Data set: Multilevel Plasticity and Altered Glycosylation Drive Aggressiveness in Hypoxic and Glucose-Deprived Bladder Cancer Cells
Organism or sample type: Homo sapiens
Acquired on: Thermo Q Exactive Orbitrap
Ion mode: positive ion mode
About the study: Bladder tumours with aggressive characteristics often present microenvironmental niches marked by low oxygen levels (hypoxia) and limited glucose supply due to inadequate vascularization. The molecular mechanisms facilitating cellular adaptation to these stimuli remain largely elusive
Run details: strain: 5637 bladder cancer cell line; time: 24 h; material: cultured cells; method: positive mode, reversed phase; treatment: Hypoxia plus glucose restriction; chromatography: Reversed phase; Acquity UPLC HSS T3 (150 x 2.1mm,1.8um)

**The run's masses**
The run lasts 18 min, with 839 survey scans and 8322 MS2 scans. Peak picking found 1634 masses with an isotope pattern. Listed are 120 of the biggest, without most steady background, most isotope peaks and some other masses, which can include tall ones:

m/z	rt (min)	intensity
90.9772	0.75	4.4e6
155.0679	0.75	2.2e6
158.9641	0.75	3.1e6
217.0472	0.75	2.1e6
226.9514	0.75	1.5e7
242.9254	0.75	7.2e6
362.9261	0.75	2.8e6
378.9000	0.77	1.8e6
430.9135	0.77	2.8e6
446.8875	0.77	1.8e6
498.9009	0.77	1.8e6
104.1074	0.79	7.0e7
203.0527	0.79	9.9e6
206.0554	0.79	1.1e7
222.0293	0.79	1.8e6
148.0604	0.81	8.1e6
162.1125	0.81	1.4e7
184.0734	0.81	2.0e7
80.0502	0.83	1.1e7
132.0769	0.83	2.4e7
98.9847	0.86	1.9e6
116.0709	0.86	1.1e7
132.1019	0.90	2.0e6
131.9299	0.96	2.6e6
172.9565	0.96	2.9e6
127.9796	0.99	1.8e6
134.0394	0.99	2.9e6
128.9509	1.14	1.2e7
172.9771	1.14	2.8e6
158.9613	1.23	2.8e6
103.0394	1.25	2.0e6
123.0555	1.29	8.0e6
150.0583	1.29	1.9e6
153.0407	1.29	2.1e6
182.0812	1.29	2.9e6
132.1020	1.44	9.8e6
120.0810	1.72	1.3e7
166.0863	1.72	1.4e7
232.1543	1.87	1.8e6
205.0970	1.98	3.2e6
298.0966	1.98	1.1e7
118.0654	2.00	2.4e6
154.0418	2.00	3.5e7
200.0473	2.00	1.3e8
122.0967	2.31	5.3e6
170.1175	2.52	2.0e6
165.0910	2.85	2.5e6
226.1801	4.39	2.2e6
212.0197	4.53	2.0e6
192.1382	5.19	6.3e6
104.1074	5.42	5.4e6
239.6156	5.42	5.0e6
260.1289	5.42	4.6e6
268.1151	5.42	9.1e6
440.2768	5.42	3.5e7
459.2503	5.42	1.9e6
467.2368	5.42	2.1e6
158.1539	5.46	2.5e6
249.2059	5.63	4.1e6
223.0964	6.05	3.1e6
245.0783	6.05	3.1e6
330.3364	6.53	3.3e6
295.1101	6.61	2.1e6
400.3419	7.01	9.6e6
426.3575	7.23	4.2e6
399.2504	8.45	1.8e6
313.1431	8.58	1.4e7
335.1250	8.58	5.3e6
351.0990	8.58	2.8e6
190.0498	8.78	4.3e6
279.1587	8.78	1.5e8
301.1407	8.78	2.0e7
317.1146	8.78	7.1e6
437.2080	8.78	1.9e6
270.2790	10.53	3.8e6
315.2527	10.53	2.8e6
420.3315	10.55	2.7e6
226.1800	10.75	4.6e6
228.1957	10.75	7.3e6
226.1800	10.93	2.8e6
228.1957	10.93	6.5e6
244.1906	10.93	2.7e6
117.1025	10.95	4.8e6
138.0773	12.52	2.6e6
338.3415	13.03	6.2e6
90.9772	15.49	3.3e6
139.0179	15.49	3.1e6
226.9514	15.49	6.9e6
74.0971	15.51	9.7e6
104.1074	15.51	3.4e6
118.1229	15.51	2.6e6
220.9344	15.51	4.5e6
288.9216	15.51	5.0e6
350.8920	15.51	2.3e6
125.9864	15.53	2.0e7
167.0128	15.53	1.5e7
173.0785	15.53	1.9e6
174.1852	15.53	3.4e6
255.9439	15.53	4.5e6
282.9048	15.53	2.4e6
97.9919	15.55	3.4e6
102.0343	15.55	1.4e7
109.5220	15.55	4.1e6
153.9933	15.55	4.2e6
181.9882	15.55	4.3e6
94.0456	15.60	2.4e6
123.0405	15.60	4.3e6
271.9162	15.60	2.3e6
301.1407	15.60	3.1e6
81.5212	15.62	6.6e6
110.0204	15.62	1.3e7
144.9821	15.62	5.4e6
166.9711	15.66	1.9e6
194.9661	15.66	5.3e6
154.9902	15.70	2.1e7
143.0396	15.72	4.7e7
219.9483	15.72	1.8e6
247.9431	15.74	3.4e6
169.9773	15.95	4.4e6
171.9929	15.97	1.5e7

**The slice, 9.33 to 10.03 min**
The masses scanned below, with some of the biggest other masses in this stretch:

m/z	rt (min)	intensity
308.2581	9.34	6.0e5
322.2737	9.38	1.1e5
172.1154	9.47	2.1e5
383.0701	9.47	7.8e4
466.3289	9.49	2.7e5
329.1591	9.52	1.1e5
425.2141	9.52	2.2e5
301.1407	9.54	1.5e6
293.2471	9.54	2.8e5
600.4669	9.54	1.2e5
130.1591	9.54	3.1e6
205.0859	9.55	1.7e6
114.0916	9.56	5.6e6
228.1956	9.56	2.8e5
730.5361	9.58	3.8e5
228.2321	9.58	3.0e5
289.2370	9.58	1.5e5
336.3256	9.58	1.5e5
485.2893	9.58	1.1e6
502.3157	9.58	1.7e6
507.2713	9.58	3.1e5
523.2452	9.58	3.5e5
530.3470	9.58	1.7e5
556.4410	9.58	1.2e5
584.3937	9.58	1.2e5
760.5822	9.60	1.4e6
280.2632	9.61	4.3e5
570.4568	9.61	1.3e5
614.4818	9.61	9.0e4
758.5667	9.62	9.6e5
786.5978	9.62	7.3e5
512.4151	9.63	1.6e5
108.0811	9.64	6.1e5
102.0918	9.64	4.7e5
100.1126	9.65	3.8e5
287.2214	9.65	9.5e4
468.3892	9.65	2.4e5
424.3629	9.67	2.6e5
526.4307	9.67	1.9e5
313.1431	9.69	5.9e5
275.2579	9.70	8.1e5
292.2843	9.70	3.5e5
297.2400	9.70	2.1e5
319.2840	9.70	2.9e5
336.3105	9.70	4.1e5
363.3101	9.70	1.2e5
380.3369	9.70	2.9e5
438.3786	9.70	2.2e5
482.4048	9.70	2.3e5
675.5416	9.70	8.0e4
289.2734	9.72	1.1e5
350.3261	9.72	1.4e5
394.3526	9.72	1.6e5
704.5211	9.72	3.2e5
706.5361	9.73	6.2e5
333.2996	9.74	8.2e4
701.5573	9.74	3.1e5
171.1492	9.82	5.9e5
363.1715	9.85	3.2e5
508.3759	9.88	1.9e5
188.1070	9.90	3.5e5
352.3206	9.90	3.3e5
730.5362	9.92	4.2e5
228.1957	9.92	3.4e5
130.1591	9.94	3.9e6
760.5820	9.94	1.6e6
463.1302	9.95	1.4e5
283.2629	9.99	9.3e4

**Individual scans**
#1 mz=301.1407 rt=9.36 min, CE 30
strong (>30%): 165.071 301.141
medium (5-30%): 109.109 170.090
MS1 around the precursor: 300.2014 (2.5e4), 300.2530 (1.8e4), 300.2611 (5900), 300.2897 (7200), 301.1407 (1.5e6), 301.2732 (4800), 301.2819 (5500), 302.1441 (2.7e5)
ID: Tentative composition C16H22NaO4+.

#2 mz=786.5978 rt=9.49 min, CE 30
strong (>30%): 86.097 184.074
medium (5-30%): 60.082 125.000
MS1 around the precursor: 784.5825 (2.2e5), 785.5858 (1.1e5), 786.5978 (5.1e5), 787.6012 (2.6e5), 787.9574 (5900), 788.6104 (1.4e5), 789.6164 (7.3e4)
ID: [M+H]+ of PC 36:2, C44H84NO8P (rule-based lipid annotation).
Annotated peaks: 60.082 C3H10N+; 86.097 C5H12N+; 125.000 C2H6O4P+; 184.074 C5H15NO4P+

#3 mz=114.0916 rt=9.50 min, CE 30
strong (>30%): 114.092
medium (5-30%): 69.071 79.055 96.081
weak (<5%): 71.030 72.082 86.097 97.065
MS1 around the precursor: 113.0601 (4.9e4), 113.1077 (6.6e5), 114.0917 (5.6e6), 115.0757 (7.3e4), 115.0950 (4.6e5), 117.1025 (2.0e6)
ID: Ion formula C6H12NO+; adduct and structure open. Estimated probability 1.00.
Annotated peaks: 69.071 C5H9+ (loss of CH3NO); 72.082 C4H10N+ (loss of C2H2O); 79.055 C6H7+ (loss of H2O + NH3); 86.097 C5H12N+ (loss of CO); 96.081 C6H10N+ (loss of H2O); 97.065 C6H9O+ (loss of NH3); 114.092 C6H12NO+ (precursor)

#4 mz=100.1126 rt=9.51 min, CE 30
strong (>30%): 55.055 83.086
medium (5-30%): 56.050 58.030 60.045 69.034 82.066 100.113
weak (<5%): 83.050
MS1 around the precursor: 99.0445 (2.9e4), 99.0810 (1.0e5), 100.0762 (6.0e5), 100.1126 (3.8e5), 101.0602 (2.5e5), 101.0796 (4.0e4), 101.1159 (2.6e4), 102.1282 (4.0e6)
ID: Cyclohexylamine, C6H13N, [M+H]+, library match (level 2). SMILES NC1CCCCC1. Compound class: Organic nitrogen compounds / Organonitrogen compounds.
Annotated peaks: 55.055 C4H7+ (loss of C2H7N); 83.086 C6H11+ (loss of NH3); 100.113 C6H14N+ (precursor)

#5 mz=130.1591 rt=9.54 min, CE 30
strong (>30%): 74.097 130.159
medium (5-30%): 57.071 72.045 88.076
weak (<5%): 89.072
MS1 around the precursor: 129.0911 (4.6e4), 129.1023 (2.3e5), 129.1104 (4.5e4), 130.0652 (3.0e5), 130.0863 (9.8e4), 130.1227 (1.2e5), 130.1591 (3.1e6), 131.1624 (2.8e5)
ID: Ion formula C8H20N+; adduct and structure open. Estimated probability 0.99. Class: Organonitrogen compounds.
Annotated peaks: 57.071 C4H9+ (loss of C4H11N); 74.097 C4H12N+ (loss of C4H8); 130.159 C8H20N+ (precursor)

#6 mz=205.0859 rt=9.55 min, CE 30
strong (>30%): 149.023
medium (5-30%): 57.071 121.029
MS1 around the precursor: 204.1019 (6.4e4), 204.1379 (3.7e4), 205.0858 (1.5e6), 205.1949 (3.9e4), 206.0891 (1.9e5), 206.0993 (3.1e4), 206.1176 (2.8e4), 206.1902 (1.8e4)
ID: Ion formula C12H13O3+; adduct and structure open. Estimated probability 1.00.
Annotated peaks: 57.071 C4H9+; 121.029 C7H5O2+ (loss of C5H8O); 149.023 C8H5O3+ (loss of C4H8)

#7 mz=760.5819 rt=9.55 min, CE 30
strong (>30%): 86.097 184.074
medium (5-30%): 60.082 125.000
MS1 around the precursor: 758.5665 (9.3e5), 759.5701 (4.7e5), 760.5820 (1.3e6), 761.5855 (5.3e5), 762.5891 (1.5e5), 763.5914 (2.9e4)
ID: [M+H]+ of PC 34:1, C42H82NO8P (rule-based lipid annotation).
Annotated peaks: 60.082 C3H10N+; 86.097 C5H12N+; 125.000 C2H6O4P+; 184.074 C5H15NO4P+

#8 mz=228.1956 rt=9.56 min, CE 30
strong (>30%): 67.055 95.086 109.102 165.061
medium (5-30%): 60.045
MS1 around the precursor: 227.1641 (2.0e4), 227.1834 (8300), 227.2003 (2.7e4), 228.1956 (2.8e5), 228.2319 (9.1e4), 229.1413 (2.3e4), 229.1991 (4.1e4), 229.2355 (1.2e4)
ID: Ion formula C13H26NO2+; adduct and structure open. Estimated probability 0.98.
Annotated peaks: 60.045 C2H6NO+; 67.055 C5H7+; 95.086 C7H11+; 109.102 C8H13+

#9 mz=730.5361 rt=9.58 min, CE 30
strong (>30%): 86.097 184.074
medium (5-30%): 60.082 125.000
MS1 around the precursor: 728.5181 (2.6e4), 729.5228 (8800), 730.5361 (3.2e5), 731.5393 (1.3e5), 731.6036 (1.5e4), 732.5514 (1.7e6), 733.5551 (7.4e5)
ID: Fragments are those of a phosphatidylcholine. Mass fits PC 32:2, C40H76NO8P, as [M+H]+.
Annotated peaks: 60.082 C3H10N+; 86.097 C5H12N+; 125.000 C2H6O4P+; 184.074 C5H15NO4P+

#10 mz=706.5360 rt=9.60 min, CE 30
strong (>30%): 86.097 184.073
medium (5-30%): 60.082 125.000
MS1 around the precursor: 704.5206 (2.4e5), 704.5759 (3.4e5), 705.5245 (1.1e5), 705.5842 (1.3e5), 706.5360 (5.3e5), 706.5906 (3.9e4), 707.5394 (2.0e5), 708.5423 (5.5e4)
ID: PC 30:0, C38H76NO8P, [M+H]+; phosphatidylcholine by its class-specific fragments.
Annotated peaks: 60.082 C3H10N+; 86.097 C5H12N+; 125.000 C2H6O4P+; 184.073 C5H15NO4P+

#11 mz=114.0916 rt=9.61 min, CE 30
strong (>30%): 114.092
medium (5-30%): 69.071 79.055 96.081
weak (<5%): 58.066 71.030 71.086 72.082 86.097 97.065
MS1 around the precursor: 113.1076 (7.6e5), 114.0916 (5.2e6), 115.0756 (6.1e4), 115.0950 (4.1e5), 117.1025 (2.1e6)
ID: Ion formula C6H12NO+; adduct and structure open. Estimated probability 1.00.
Annotated peaks: 58.066 C3H8N+ (loss of C3H4O); 69.071 C5H9+ (loss of CH3NO); 71.086 C5H11+ (loss of HNCO); 72.082 C4H10N+ (loss of C2H2O); 79.055 C6H7+ (loss of H2O + NH3); 86.097 C5H12N+ (loss of CO); 96.081 C6H10N+ (loss of H2O); 97.065 C6H9O+ (loss of NH3); 114.092 C6H12NO+ (precursor)

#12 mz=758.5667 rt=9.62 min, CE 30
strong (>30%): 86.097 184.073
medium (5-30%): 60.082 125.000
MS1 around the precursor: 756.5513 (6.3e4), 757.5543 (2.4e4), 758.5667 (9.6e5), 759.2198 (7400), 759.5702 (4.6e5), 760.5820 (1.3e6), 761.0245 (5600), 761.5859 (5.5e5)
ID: [M+H]+ of PC 34:2, C42H80NO8P (rule-based lipid annotation).
Annotated peaks: 60.082 C3H10N+; 86.097 C5H12N+; 125.000 C2H6O4P+; 184.073 C5H15NO4P+

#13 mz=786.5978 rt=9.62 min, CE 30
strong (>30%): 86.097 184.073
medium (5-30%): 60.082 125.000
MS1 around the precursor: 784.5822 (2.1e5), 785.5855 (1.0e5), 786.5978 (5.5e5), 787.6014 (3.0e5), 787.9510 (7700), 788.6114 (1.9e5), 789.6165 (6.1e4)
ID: Level 3: PC 36:2 | C44H84NO8P | [M+H]+.
Annotated peaks: 60.082 C3H10N+; 86.097 C5H12N+; 125.000 C2H6O4P+; 184.073 C5H15NO4P+

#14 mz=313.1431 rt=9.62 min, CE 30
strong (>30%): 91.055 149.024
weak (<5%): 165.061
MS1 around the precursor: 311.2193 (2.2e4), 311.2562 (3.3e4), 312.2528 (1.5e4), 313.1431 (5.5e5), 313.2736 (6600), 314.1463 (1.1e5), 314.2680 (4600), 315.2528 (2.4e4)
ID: [M+H]+ of C19H20O4: Benzyl butyl phthalate, CCCCOC(=O)c1ccccc1C(=O)OCc1ccccc1, or an isomer much like it. Estimated probability 0.94. Class: Benzene and substituted derivatives.
Annotated peaks: 91.055 C7H7+; 149.024 C8H5O3+

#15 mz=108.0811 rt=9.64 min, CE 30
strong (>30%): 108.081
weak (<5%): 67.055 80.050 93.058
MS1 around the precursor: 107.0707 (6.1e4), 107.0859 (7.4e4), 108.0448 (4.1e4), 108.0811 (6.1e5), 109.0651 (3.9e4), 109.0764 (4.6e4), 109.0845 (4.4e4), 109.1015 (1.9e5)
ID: Ion formula C7H10N+; adduct and structure open. Estimated probability 0.91.
Annotated peaks: 67.055 C5H7+ (loss of C2H3N); 80.050 C5H6N+ (loss of C2H4); 93.058 C6H7N+•; 108.081 C7H10N+ (precursor)

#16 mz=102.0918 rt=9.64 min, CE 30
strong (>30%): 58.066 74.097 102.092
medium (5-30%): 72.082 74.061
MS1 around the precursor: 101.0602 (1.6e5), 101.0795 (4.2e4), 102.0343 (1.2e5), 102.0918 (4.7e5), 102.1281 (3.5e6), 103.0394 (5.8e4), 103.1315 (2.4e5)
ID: Ion formula C5H12NO+; adduct and structure open. Estimated probability 0.94.
Annotated peaks: 58.066 C3H8N+ (loss of C2H4O); 72.082 C4H10N+ (loss of CH2O); 74.061 C3H8NO+ (loss of C2H4); 74.097 C4H12N+ (loss of CO); 102.092 C5H12NO+ (precursor)

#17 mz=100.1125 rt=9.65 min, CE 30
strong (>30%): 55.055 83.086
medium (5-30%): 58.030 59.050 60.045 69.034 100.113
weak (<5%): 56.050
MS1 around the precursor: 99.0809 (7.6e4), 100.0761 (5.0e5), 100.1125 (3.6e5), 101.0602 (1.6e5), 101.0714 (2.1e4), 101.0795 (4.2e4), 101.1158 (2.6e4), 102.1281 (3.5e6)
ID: Ion formula C6H14N+; adduct and structure open. Estimated probability 1.00. Class: Organonitrogen compounds.
Annotated peaks: 55.055 C4H7+ (loss of C2H7N); 56.050 C3H6N+ (loss of C3H8); 83.086 C6H11+ (loss of NH3); 100.113 C6H14N+ (precursor)

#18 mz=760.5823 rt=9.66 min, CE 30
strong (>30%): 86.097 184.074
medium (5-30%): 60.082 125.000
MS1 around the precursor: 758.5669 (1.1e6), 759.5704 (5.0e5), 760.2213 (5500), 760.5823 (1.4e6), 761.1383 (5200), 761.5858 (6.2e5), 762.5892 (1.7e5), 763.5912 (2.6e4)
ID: Fragments are those of a phosphatidylcholine. Mass fits PC 34:1, C42H82NO8P, as [M+H]+.
Annotated peaks: 60.082 C3H10N+; 86.097 C5H12N+; 125.000 C2H6O4P+; 184.074 C5H15NO4P+

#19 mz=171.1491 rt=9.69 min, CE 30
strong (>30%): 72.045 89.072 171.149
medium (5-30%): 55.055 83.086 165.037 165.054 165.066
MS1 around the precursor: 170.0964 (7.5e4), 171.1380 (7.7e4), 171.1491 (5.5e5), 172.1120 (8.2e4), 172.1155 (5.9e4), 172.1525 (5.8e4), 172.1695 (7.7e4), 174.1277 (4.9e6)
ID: Ion formula C9H19N2O+; adduct and structure open. May be an in-source fragment. Estimated probability 1.00.
Annotated peaks: 55.055 C4H7+; 72.045 C3H6NO+ (loss of C6H13N); 83.086 C6H11+ (loss of C3H8N2O); 89.072 C3H9N2O+ (loss of C6H10); 171.149 C9H19N2O+ (precursor)

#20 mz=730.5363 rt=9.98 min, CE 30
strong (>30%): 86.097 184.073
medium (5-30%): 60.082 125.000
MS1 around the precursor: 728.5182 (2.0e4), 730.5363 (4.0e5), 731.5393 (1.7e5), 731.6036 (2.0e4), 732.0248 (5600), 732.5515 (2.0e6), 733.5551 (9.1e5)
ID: Lipid: PC 32:2 (C40H76NO8P, [M+H]+).
Annotated peaks: 60.082 C3H10N+; 86.097 C5H12N+; 125.000 C2H6O4P+; 184.073 C5H15NO4P+

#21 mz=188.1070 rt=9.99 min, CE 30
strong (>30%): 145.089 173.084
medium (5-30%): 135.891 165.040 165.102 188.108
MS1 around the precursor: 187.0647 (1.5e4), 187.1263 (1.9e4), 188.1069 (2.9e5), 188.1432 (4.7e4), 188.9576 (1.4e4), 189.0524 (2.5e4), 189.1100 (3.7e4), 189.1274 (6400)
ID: Ion formula C12H14NO+; adduct and structure open. Estimated probability 0.97.
Annotated peaks: 145.089 C10H11N+•; 173.084 C11H11NO+•; 188.108 C12H14NO+ (precursor)

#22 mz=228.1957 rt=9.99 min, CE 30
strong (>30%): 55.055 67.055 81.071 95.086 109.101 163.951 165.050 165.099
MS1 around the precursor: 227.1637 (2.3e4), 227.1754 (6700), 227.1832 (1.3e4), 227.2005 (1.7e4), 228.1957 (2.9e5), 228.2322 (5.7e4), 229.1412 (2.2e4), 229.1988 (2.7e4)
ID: Ion formula C13H26NO2+; adduct and structure open. Estimated probability 0.94.
Annotated peaks: 55.055 C4H7+; 67.055 C5H7+; 81.071 C6H9+; 95.086 C7H11+; 109.101 C8H13+

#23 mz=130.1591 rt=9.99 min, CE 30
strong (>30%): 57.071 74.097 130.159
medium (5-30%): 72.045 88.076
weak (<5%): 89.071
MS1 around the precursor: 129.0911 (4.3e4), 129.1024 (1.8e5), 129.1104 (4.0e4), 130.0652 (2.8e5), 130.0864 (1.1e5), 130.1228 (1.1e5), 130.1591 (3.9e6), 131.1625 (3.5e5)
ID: Ion formula C8H20N+; adduct and structure open. Estimated probability 0.99. Class: Organonitrogen compounds.
Annotated peaks: 57.071 C4H9+ (loss of C4H11N); 74.097 C4H12N+ (loss of C4H8); 130.159 C8H20N+ (precursor)

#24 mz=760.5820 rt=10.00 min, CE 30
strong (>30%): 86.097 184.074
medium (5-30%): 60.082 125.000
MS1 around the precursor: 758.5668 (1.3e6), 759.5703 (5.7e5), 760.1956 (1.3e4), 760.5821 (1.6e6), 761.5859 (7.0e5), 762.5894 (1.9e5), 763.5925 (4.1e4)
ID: PC 34:1, C42H82NO8P, [M+H]+; phosphatidylcholine by its class-specific fragments.
Annotated peaks: 60.082 C3H10N+; 86.097 C5H12N+; 125.000 C2H6O4P+; 184.074 C5H15NO4P+

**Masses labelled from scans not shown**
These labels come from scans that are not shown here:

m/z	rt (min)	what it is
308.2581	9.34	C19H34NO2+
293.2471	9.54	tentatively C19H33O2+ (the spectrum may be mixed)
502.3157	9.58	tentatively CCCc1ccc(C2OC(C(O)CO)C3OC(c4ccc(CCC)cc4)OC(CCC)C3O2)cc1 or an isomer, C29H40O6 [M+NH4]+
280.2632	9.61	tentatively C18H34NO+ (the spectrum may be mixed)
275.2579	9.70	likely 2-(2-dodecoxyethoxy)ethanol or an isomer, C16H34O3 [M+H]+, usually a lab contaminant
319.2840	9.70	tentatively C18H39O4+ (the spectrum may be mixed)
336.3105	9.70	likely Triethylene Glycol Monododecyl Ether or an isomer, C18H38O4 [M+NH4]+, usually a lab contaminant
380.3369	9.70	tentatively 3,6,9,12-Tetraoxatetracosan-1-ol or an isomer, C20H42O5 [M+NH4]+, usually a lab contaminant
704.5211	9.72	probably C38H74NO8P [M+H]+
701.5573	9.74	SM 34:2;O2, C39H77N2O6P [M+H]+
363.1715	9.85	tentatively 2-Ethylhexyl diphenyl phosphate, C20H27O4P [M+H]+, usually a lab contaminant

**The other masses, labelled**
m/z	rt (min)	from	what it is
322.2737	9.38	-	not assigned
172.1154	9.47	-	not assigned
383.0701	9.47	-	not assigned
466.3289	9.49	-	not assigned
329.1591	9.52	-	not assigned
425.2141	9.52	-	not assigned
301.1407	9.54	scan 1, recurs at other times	tentatively C16H22NaO4+ (perhaps background, or a peak's tail)
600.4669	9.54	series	probably an ethoxylated polymer, in a series with steps of C2H4O
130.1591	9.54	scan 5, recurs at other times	C8H20N+ (perhaps background, or a peak's tail)
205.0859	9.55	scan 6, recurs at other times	C12H13O3+ (perhaps background, or a peak's tail)
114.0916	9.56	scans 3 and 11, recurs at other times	C6H12NO+ (perhaps background, or a peak's tail)
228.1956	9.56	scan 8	C13H26NO2+
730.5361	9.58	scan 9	PC 32:2, C40H76NO8P [M+H]+
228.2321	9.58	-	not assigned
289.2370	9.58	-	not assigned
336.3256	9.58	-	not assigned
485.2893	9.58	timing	probably [M+H]+ of the molecule that gives 502.3157 (C29H40O6)
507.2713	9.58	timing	probably [M+Na]+ of the molecule that gives 502.3157 (C29H40O6)
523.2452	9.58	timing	probably [M+K]+ of the molecule that gives 502.3157 (C29H40O6)
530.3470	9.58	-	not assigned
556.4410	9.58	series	probably an ethoxylated polymer, in a series with steps of C2H4O
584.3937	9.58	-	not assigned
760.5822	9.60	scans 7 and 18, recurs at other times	PC 34:1, C42H82NO8P [M+H]+ (perhaps background, or a peak's tail)
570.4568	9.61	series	probably an ethoxylated polymer, in a series with steps of C2H4O
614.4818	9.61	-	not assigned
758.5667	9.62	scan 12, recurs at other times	PC 34:2, C42H80NO8P [M+H]+ (perhaps background, or a peak's tail)
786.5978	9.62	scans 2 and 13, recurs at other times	PC 36:2, C44H84NO8P [M+H]+ (perhaps background, or a peak's tail)
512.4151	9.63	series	probably an ethoxylated polymer, in a series with steps of C2H4O
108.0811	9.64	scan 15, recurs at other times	C7H10N+ (perhaps background, or a peak's tail)
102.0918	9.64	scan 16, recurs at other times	C5H12NO+ (perhaps background, or a peak's tail)
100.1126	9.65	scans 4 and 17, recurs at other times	putatively Cyclohexylamine, C6H13N [M+H]+, usually a lab contaminant (perhaps background, or a peak's tail)
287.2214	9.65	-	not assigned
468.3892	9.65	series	probably an ethoxylated polymer, in a series with steps of C2H4O
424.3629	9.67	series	probably an ethoxylated polymer, in a series with steps of C2H4O
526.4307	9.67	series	probably an ethoxylated polymer, in a series with steps of C2H4O
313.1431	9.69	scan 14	Benzyl butyl phthalate or an isomer, C19H20O4 [M+H]+, usually a lab contaminant
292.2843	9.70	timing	probably [M+NH4]+ of the molecule that gives 275.2579 (likely 2-(2-dodecoxyethoxy)ethanol or an isomer), usually a lab contaminant
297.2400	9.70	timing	probably [M+Na]+ of the molecule that gives 275.2579 (likely 2-(2-dodecoxyethoxy)ethanol or an isomer), usually a lab contaminant
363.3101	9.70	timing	probably [M+H]+ of the molecule that gives 380.3369 (tentatively 3,6,9,12-Tetraoxatetracosan-1-ol or an isomer), usually a lab contaminant
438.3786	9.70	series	probably an ethoxylated polymer, in a series with steps of C2H4O
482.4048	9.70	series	probably an ethoxylated polymer, in a series with steps of C2H4O
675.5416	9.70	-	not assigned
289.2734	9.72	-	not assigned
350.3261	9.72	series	probably an ethoxylated polymer, in a series with steps of C2H4O
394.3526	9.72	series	probably an ethoxylated polymer, in a series with steps of C2H4O
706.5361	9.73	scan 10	PC 30:0, C38H76NO8P [M+H]+
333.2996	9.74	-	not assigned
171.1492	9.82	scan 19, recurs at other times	C9H19N2O+ (perhaps background, or a peak's tail)
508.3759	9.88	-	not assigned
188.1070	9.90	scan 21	C12H14NO+
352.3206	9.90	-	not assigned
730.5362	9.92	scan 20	PC 32:2, C40H76NO8P [M+H]+
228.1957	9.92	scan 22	C13H26NO2+
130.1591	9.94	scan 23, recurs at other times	C8H20N+ (perhaps background, or a peak's tail)
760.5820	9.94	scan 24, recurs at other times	PC 34:1, C42H82NO8P [M+H]+ (perhaps background, or a peak's tail)
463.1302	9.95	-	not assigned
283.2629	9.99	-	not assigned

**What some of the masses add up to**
- At 9.58 min, 4 masses probably come from one molecule, tentatively CCCc1ccc(C2OC(C(O)CO)C3OC(c4ccc(CCC)cc4)OC(CCC)C3O2)cc1 or an isomer (C29H40O6): 502.3157 [M+NH4]+, 485.2893 [M+H]+, 507.2713 [M+Na]+ and 523.2452 [M+K]+.
- At 9.70 min, 3 masses probably come from one molecule, likely 2-(2-dodecoxyethoxy)ethanol or an isomer (C16H34O3), usually a lab contaminant: 275.2579 [M+H]+, 297.2400 [M+Na]+ and 292.2843 [M+NH4]+.
- At 9.70 min, 2 masses probably come from one molecule, tentatively 3,6,9,12-Tetraoxatetracosan-1-ol or an isomer (C20H42O5), usually a lab contaminant: 380.3369 [M+NH4]+ and 363.3101 [M+H]+.